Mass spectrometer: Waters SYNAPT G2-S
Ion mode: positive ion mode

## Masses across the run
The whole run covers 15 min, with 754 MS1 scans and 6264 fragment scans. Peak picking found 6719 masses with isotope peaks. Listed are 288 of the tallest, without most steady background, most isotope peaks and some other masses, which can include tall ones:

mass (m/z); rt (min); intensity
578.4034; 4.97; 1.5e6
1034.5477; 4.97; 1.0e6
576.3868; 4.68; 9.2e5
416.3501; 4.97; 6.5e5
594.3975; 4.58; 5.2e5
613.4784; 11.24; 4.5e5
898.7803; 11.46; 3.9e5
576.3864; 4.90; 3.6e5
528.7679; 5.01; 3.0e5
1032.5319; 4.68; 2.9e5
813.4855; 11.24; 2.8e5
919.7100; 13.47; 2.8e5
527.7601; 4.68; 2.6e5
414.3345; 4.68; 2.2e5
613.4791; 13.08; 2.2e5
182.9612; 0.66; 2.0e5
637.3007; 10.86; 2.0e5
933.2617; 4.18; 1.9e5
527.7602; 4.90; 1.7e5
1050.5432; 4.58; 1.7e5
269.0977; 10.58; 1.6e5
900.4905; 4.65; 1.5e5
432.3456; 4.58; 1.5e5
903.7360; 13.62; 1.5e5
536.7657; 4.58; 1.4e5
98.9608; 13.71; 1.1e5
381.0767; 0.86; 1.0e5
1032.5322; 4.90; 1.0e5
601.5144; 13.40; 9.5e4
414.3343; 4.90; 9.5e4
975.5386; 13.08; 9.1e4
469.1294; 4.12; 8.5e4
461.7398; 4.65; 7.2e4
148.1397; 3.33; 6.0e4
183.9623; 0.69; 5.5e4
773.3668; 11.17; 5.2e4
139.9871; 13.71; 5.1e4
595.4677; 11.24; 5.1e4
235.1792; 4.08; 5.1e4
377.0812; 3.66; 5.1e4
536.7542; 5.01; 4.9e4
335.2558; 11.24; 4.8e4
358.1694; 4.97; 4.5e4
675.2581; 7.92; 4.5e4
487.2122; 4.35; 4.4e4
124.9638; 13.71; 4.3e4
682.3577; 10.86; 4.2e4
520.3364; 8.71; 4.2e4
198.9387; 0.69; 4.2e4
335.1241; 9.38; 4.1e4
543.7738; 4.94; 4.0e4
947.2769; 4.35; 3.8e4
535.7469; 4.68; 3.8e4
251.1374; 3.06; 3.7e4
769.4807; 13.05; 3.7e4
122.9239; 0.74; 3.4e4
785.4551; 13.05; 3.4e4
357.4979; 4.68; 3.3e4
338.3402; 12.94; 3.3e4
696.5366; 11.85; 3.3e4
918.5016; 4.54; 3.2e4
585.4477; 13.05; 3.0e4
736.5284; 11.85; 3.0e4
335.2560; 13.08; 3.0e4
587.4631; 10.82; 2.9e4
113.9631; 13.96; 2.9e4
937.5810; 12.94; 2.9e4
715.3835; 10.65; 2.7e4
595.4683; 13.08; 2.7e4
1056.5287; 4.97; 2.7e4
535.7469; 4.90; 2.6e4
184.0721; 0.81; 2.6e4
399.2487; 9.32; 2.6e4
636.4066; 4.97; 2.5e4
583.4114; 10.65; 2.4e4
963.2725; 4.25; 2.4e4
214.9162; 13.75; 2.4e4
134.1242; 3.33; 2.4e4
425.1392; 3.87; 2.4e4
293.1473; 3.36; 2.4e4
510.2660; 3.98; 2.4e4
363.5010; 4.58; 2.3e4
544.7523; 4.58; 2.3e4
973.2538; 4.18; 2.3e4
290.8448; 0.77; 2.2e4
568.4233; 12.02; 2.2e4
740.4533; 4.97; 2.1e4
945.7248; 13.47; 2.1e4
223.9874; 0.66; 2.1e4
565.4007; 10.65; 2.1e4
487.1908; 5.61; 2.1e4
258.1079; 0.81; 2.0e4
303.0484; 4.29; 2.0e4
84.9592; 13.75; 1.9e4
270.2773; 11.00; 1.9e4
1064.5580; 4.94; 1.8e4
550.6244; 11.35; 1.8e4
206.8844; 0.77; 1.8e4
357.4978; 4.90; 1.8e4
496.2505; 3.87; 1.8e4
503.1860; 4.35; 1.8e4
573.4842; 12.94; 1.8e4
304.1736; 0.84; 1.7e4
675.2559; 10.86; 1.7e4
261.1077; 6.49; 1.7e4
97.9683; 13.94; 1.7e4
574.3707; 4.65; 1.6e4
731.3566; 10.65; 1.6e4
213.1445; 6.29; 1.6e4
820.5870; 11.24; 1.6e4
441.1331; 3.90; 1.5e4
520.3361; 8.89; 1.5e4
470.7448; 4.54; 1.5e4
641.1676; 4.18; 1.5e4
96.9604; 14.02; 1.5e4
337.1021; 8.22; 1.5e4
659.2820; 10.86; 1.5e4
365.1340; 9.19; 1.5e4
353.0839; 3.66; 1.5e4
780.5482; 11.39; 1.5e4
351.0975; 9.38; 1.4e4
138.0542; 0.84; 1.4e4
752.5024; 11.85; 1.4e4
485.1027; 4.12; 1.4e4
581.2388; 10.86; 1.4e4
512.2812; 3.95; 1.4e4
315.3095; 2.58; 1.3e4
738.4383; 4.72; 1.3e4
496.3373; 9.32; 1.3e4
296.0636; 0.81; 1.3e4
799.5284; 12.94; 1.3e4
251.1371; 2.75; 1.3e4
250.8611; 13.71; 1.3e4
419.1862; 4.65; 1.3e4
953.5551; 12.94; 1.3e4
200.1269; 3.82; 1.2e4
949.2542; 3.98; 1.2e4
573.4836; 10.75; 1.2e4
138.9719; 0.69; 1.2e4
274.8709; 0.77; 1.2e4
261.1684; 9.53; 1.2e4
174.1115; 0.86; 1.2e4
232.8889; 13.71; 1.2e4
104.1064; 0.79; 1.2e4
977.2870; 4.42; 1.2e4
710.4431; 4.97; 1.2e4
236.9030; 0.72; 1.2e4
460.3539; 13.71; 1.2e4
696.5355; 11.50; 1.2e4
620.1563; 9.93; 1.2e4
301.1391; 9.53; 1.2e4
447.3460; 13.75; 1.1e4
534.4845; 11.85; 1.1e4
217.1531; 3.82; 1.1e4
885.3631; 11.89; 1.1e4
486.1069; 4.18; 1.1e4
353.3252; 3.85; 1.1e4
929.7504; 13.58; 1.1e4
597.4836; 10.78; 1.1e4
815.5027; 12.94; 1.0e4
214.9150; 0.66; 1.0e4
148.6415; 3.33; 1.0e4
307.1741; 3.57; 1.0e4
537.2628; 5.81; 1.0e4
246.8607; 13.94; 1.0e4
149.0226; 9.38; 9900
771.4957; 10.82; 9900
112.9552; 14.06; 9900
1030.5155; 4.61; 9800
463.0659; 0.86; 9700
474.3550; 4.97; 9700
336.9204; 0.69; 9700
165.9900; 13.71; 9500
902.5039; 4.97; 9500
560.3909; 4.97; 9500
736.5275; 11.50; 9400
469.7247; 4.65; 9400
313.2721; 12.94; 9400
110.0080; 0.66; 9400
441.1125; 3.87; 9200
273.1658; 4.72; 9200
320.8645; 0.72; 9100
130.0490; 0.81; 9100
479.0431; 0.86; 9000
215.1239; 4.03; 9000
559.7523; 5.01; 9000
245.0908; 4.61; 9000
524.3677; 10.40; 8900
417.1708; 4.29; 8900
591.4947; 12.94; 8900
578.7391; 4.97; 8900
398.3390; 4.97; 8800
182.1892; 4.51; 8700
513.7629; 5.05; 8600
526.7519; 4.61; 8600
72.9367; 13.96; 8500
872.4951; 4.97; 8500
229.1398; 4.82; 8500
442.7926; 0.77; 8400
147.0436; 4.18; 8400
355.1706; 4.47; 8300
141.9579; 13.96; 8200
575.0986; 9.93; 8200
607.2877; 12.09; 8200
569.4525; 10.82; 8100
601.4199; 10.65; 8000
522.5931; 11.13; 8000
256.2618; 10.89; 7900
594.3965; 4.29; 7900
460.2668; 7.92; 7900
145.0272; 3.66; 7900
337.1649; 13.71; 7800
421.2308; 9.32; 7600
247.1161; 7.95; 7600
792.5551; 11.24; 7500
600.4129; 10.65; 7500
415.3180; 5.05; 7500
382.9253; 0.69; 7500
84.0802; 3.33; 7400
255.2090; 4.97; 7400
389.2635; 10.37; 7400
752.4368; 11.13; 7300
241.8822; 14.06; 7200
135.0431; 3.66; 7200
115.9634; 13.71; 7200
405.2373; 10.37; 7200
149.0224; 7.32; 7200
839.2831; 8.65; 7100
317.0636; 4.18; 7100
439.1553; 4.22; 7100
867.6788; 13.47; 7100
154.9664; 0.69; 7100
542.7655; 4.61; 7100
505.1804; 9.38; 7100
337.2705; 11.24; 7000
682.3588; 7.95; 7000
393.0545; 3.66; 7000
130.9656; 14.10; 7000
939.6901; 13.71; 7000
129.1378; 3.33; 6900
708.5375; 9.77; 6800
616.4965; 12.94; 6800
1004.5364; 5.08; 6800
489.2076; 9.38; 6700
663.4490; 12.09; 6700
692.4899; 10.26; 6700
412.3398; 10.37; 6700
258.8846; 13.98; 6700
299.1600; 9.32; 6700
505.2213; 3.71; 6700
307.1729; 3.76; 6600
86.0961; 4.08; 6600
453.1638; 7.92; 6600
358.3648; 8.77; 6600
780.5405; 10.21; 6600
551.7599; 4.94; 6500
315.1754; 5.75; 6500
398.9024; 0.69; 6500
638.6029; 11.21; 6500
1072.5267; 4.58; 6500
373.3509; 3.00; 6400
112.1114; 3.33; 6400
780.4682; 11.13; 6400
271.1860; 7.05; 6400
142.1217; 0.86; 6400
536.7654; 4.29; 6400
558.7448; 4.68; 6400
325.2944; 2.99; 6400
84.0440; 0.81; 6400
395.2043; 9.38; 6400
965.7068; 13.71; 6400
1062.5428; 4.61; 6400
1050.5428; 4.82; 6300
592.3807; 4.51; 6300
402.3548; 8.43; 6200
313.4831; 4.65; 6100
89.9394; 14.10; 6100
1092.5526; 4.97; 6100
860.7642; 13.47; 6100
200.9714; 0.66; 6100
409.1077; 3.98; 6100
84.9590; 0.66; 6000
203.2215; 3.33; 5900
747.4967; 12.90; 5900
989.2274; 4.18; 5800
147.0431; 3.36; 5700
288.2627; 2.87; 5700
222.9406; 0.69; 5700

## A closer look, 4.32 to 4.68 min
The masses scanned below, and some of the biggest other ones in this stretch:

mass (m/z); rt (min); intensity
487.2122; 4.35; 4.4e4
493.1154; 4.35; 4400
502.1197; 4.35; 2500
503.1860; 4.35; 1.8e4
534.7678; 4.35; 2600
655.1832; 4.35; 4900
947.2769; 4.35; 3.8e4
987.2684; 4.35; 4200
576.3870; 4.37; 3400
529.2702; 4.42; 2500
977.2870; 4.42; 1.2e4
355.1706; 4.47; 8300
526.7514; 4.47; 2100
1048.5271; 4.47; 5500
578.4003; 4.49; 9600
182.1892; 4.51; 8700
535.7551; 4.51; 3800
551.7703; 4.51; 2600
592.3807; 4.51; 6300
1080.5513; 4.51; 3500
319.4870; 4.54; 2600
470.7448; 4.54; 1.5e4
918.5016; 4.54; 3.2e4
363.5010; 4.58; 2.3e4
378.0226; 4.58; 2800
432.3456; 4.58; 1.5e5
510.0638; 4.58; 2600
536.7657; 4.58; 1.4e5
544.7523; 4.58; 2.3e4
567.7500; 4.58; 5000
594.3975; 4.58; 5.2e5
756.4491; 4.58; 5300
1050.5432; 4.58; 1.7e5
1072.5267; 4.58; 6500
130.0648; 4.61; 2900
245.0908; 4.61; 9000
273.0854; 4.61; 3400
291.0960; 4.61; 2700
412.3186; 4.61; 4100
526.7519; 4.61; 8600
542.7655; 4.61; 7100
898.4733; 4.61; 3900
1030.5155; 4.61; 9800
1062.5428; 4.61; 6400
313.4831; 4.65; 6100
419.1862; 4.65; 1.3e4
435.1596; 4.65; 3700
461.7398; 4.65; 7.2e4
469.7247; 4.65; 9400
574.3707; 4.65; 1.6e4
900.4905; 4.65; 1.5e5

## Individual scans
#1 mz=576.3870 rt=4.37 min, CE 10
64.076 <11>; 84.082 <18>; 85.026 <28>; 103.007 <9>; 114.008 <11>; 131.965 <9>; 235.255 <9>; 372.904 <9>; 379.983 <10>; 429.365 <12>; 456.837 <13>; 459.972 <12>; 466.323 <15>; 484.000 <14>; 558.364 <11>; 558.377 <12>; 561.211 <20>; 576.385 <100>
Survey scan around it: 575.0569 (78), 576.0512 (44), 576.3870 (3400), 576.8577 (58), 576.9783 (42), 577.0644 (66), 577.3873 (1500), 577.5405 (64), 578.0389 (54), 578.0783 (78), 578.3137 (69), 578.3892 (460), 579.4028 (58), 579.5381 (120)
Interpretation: Best ion formula, uncertain: C33H54NO7+. This ion alone may not settle the call.

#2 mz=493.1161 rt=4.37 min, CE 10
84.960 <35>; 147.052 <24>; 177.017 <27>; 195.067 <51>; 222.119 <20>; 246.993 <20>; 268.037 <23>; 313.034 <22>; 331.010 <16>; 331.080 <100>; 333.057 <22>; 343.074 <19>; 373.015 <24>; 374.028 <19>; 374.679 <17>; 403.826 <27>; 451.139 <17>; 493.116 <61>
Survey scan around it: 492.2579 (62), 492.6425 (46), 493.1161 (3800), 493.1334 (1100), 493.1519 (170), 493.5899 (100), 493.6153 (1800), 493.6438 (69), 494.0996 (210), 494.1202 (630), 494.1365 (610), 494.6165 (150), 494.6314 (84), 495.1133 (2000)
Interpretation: Likely multiply charged ion. This ion alone may not settle the call.

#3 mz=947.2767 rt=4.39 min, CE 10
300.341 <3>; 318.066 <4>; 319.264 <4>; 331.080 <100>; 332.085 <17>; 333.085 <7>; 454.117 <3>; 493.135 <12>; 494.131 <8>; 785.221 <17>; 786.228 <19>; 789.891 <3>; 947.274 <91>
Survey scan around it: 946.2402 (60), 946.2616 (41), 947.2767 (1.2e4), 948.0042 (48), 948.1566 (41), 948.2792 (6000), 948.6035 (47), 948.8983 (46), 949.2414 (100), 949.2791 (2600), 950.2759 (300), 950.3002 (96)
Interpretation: C44H51O23+; most likely C44H51O23 as [M]+. No structure assigned. Likely class: Flavonoids.
Annotated peaks: m/z 947.274 C44H51O23+ (precursor); m/z 785.221 C38H41O18+ (loss of C6H10O5); m/z 331.080 C17H15O7+
Possible structures for C44H51O23 [M]+ (probability): Malvidin-3-(p-coumaroyl)-rutinoside-5-glucoside, COc1cc(-c2[o+]c3cc(O)cc(OC4OC(CO)C(O)C(O)C4O)c3cc2OC2OC(COC3OC(C)C(OC(=O)C=Cc4ccc(O)cc4)C(O)C3O)C(O)C(O)C2O)cc(OC)c1O, p=0.52; COc1cc(-c2[o+]c3cc(O)cc(OC4OC(CO)C(O)C(O)C4O)c3cc2OC2OC(COC3OC(C)C(O)C(O)C3O)C(O)C(OC(=O)C=Cc3ccc(O)cc3)C2O)cc(OC)c1O, p=0.04; other, p=0.44

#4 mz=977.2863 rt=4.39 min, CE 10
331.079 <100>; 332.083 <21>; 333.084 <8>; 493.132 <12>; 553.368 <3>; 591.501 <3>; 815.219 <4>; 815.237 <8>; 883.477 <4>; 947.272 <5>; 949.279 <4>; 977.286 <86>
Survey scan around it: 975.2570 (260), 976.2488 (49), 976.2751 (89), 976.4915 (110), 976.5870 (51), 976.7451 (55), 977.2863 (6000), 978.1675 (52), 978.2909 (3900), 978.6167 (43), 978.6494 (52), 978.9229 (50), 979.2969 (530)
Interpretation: Tentatively COc1cc(C=CC(=O)OC2C(C)OC(OCC3OC(Oc4cc5c(OC6OC(CO)C(O)C(O)C6O)cc(O)cc5[o+]c4-c4cc(OC)c(O)c(OC)c4)C(O)C(O)C3O)C(O)C2O)ccc1O or a related isomer (C45H53O24, [M]+).
Annotated peaks: m/z 977.286 C45H53O24+ (precursor); m/z 947.272 C44H51O23+ (loss of CH2O); m/z 815.237 C39H43O19+ (loss of C6H10O5); m/z 493.132 C23H25O12+; m/z 331.079 C17H15O7+

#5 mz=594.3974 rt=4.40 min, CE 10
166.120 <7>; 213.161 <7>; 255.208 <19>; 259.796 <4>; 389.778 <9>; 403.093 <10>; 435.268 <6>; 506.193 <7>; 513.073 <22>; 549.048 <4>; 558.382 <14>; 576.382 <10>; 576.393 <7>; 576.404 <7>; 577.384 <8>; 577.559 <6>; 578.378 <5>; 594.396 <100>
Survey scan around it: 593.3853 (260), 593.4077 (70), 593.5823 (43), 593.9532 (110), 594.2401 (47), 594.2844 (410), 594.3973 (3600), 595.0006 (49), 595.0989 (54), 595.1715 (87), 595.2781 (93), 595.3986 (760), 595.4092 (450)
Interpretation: Best ion formula, uncertain: C33H56NO8+. This scan alone may not settle the call.

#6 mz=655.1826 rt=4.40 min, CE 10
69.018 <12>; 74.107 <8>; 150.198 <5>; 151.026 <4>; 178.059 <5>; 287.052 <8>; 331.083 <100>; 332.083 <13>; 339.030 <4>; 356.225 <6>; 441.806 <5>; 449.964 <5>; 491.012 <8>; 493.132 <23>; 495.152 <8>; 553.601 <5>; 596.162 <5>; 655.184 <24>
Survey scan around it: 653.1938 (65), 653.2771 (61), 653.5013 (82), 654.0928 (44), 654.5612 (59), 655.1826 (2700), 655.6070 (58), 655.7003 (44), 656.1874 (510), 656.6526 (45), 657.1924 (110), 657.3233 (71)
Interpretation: The ion is C29H35O17+. This scan alone may not settle the call.

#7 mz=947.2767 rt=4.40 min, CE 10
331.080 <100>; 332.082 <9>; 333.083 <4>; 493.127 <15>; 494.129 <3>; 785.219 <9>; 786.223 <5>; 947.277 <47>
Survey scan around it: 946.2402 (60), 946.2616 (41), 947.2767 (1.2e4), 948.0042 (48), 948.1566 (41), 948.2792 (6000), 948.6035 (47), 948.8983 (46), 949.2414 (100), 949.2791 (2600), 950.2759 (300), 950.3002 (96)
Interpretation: Tentatively Malvidin-3-(p-coumaroyl)-rutinoside-5-glucoside, COc1cc(-c2[o+]c3cc(O)cc(OC4OC(CO)C(O)C(O)C4O)c3cc2OC2OC(COC3OC(C)C(OC(=O)C=Cc4ccc(O)cc4)C(O)C3O)C(O)C(O)C2O)cc(OC)c1O or a related isomer (C44H51O23, [M]+).
Annotated peaks: m/z 947.277 C44H51O23+ (precursor); m/z 493.127 C30H21O7+; m/z 331.080 C17H15O7+

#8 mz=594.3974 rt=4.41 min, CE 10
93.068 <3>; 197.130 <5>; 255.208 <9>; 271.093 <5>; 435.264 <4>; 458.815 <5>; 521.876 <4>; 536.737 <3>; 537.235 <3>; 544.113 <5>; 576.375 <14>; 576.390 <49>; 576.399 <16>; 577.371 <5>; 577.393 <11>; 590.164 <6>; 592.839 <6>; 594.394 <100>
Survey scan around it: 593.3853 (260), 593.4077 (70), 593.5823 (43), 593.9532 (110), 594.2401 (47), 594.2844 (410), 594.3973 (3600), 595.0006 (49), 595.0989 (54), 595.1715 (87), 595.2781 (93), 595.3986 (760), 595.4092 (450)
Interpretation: Best ion formula, uncertain: C33H56NO8+. This scan alone may not settle the call.

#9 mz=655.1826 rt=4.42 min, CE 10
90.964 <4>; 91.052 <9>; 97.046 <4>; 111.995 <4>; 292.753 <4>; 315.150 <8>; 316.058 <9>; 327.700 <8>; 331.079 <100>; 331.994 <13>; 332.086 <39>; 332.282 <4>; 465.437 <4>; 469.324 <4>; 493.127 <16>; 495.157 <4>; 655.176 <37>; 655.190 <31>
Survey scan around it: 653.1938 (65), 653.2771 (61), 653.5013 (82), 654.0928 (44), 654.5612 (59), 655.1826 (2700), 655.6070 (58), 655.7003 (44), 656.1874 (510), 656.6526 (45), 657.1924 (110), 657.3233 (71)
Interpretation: The ion is C29H35O17+. This scan alone may not settle the call.
Annotated peaks: m/z 655.190 C29H35O17+ (precursor); m/z 332.086 C17H16O7+•; m/z 331.079 C17H15O7+

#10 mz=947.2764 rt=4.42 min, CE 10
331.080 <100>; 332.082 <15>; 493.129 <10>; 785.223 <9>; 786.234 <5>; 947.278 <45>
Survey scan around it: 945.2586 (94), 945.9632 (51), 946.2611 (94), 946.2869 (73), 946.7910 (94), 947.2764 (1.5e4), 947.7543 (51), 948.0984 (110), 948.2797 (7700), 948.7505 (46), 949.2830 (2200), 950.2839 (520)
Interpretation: Tentatively Malvidin-3-(p-coumaroyl)-rutinoside-5-glucoside, COc1cc(-c2[o+]c3cc(O)cc(OC4OC(CO)C(O)C(O)C4O)c3cc2OC2OC(COC3OC(C)C(OC(=O)C=Cc4ccc(O)cc4)C(O)C3O)C(O)C(O)C2O)cc(OC)c1O or a related isomer (C44H51O23, [M]+). Likely class: Flavonoids.
Annotated peaks: m/z 947.278 C44H51O23+ (precursor); m/z 785.223 C38H41O18+ (loss of C6H10O5); m/z 331.080 C17H15O7+

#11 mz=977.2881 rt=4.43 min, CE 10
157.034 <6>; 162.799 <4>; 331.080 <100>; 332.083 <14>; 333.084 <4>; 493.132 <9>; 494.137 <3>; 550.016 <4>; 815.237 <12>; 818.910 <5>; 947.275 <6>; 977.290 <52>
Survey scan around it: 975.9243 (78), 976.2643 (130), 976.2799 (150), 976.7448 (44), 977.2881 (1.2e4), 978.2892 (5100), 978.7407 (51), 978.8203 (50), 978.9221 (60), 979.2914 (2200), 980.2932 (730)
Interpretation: Tentatively COc1cc(C=CC(=O)OC2C(C)OC(OCC3OC(Oc4cc5c(OC6OC(CO)C(O)C(O)C6O)cc(O)cc5[o+]c4-c4cc(OC)c(O)c(OC)c4)C(O)C(O)C3O)C(O)C2O)ccc1O or a related isomer (C45H53O24, [M]+). Likely class: Flavonoids.
Annotated peaks: m/z 977.290 C45H53O24+ (precursor); m/z 947.275 C44H51O23+ (loss of CH2O); m/z 815.237 C39H43O19+ (loss of C6H10O5); m/z 493.132 C23H25O12+; m/z 331.080 C17H15O7+

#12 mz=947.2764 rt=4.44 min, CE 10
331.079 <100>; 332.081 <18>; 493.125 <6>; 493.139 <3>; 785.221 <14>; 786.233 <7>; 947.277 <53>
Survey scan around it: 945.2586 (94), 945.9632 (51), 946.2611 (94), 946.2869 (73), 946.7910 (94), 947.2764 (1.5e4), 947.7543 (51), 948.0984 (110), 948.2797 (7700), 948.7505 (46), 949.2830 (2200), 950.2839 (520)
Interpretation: Tentatively Malvidin-3-(p-coumaroyl)-rutinoside-5-glucoside, COc1cc(-c2[o+]c3cc(O)cc(OC4OC(CO)C(O)C(O)C4O)c3cc2OC2OC(COC3OC(C)C(OC(=O)C=Cc4ccc(O)cc4)C(O)C3O)C(O)C(O)C2O)cc(OC)c1O or a related isomer (C44H51O23, [M]+). Likely class: Flavonoids.
Annotated peaks: m/z 947.277 C44H51O23+ (precursor); m/z 785.221 C38H41O18+ (loss of C6H10O5); m/z 493.125 C30H21O7+; m/z 331.079 C17H15O7+

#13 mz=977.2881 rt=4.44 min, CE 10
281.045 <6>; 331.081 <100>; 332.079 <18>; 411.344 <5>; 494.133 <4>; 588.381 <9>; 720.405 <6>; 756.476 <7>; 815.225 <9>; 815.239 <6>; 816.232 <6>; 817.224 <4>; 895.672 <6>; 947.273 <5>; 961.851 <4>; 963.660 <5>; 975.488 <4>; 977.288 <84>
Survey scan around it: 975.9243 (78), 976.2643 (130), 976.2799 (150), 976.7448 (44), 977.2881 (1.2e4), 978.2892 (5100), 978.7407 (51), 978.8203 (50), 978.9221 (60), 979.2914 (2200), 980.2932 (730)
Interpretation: C45H53O24+; most likely C45H53O24 as [M]+. No structure assigned.
Annotated peaks: m/z 977.288 C45H53O24+ (precursor); m/z 947.273 C44H51O23+ (loss of CH2O); m/z 815.239 C39H43O19+ (loss of C6H10O5); m/z 815.225 C35H43O22+ (loss of C10H10O2); m/z 331.081 C17H15O7+; m/z 281.045 C16H9O5+
Possible structures for C45H53O24 [M]+ (probability): COc1cc(C=CC(=O)OC2C(C)OC(OCC3OC(Oc4cc5c(OC6OC(CO)C(O)C(O)C6O)cc(O)cc5[o+]c4-c4cc(OC)c(O)c(OC)c4)C(O)C(O)C3O)C(O)C2O)ccc1O, p=0.10; COc1cc(C=CC(=O)OC2C(O)C(COC3OC(C)C(O)C(O)C3O)OC(Oc3cc4c(OC5OC(CO)C(O)C(O)C5O)cc(O)cc4[o+]c3-c3cc(OC)c(O)c(OC)c3)C2O)ccc1O, p=0.07; other, p=0.83

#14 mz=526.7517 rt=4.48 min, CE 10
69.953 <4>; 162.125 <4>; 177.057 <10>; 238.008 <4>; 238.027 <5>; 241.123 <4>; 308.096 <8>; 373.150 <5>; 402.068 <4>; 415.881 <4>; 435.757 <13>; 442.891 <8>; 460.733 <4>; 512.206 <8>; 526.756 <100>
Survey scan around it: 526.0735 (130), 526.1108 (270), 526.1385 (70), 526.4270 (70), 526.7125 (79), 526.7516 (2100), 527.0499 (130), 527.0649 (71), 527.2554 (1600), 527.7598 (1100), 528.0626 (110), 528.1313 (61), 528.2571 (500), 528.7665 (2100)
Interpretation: Likely multiply charged ion. This ion alone may not settle the call. The spectrum may be mixed.

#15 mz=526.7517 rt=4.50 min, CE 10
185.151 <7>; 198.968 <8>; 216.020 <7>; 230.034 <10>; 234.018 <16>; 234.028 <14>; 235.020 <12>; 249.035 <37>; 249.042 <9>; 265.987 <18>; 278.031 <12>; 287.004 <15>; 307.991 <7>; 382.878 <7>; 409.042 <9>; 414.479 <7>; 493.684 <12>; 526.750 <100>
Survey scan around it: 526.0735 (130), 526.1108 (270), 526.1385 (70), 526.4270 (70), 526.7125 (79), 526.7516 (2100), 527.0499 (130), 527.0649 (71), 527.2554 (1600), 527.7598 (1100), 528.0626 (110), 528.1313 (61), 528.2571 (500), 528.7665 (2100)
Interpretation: Likely multiply charged ion. This ion alone may not settle the call. The spectrum may be mixed.

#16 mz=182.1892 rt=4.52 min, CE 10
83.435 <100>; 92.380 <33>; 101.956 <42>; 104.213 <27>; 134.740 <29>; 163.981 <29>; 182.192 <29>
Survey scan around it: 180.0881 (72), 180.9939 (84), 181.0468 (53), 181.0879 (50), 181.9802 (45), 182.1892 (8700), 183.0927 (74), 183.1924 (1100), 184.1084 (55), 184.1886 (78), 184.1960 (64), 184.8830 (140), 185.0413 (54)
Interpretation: Best ion formula, uncertain: C12H24N+. This scan alone may not settle the call. Much of the strong signal is not assigned to this ion.

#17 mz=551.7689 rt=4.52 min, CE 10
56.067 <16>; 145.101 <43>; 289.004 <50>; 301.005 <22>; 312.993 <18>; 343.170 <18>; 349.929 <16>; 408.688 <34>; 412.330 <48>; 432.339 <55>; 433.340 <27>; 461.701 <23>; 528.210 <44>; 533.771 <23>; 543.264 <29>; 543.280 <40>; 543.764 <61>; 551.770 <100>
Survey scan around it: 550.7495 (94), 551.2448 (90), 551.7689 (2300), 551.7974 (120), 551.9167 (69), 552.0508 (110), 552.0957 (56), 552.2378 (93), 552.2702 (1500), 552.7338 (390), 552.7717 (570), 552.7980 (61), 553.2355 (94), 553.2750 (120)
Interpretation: Likely multiply charged ion. This ion alone may not settle the call. The spectrum may be mixed.

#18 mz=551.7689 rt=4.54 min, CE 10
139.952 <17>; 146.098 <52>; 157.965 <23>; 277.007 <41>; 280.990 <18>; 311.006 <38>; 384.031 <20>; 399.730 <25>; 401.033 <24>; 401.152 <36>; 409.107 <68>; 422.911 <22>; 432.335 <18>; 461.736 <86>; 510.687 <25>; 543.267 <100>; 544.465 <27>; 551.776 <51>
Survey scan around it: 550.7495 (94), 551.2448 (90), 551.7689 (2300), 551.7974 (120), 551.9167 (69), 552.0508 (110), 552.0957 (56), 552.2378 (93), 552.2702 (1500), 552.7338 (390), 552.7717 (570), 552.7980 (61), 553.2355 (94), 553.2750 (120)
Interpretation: Likely multiply charged ion. This ion alone may not settle the call. The spectrum may be mixed.

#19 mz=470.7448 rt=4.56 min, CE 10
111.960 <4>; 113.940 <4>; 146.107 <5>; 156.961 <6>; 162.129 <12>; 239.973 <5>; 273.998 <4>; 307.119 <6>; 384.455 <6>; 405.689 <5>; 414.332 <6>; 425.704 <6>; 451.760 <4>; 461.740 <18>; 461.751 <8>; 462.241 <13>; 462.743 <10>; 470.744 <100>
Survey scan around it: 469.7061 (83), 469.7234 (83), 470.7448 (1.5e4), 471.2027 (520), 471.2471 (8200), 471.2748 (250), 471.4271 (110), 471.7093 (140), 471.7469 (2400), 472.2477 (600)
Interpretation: Likely multiply charged ion. This ion alone may not settle the call.

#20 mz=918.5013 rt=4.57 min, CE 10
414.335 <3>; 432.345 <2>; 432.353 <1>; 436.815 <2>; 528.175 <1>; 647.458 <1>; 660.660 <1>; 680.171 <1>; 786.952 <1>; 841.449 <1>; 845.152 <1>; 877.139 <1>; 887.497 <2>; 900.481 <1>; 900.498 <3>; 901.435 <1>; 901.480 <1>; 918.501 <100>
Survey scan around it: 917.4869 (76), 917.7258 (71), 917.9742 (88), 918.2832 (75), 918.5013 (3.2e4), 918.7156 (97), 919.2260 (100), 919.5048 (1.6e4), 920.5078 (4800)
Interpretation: Losses from the precursor: NH3 to 901.480, H2O to 900.498.

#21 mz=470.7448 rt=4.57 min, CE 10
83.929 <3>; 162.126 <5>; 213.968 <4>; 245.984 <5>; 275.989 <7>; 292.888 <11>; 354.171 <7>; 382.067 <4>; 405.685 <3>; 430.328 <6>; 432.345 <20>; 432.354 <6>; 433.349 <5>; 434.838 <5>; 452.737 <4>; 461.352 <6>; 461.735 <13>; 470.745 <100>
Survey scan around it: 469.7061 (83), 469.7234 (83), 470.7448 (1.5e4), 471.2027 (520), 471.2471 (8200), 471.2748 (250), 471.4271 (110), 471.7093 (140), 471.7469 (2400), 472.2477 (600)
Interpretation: Likely multiply charged ion. This ion alone may not settle the call.

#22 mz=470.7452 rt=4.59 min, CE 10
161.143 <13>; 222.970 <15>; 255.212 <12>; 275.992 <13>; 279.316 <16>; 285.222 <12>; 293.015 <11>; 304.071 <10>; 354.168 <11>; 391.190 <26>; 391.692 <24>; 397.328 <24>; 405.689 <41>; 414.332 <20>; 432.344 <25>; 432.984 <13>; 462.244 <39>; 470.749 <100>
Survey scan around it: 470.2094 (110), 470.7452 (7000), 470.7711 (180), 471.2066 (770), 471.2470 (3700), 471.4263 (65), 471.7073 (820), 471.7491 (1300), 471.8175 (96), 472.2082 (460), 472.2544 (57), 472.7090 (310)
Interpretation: Likely multiply charged ion. This ion alone may not settle the call.

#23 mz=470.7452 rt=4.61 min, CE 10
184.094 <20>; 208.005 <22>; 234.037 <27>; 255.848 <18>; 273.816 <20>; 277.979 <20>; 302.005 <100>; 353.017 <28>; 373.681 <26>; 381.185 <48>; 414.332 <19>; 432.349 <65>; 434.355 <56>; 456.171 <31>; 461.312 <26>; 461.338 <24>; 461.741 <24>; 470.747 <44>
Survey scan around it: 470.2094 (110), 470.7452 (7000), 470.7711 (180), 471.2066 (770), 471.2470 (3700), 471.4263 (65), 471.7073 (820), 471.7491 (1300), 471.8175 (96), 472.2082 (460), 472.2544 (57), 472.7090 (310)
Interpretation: Likely multiply charged ion. This ion alone may not settle the call.

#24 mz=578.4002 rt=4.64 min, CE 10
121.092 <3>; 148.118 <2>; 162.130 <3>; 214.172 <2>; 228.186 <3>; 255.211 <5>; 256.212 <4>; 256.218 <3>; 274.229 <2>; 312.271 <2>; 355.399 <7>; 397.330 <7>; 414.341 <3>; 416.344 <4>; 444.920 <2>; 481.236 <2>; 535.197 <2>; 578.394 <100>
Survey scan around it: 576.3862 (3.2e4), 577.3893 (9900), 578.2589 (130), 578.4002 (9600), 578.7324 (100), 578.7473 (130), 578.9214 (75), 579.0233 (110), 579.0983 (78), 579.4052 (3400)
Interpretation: Unknown.

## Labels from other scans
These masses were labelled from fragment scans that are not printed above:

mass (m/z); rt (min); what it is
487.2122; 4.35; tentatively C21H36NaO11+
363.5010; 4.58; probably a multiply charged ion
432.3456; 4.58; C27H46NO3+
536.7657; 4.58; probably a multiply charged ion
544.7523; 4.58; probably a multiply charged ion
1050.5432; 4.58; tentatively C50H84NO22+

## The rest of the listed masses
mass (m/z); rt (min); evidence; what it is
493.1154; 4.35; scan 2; probably a multiply charged ion
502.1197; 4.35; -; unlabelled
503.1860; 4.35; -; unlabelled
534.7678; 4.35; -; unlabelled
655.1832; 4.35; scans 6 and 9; probably C29H35O17+
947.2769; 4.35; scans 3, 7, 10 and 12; tentatively Malvidin-3-(p-coumaroyl)-rutinoside-5-glucoside or an isomer, C44H51O23 [M]+
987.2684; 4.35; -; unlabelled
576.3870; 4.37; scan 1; tentatively C33H54NO7+
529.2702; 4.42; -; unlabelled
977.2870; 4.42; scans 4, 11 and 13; tentatively COc1cc(C=CC(=O)OC2C(C)OC(OCC3OC(Oc4cc5c(OC6OC(CO)C(O)C(O)C6O)cc(O)cc5[o+]c4-c4cc(OC)c(O)c(OC)c4)C(O)C(O)C3O)C(O)C2O)ccc1O or an isomer, C45H53O24 [M]+
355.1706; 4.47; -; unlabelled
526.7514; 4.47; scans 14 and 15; probably a multiply charged ion
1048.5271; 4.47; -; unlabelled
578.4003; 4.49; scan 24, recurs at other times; unlabelled (perhaps background, or a peak's tail)
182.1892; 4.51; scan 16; tentatively C12H24N+ (the spectrum may be mixed)
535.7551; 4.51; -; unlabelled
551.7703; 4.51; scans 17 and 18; probably a multiply charged ion
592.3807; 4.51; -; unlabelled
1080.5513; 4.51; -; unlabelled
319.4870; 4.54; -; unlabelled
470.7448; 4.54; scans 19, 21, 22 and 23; probably a multiply charged ion
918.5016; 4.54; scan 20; unlabelled
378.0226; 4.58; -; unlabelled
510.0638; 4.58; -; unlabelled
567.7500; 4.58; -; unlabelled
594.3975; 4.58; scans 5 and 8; tentatively C33H56NO8+
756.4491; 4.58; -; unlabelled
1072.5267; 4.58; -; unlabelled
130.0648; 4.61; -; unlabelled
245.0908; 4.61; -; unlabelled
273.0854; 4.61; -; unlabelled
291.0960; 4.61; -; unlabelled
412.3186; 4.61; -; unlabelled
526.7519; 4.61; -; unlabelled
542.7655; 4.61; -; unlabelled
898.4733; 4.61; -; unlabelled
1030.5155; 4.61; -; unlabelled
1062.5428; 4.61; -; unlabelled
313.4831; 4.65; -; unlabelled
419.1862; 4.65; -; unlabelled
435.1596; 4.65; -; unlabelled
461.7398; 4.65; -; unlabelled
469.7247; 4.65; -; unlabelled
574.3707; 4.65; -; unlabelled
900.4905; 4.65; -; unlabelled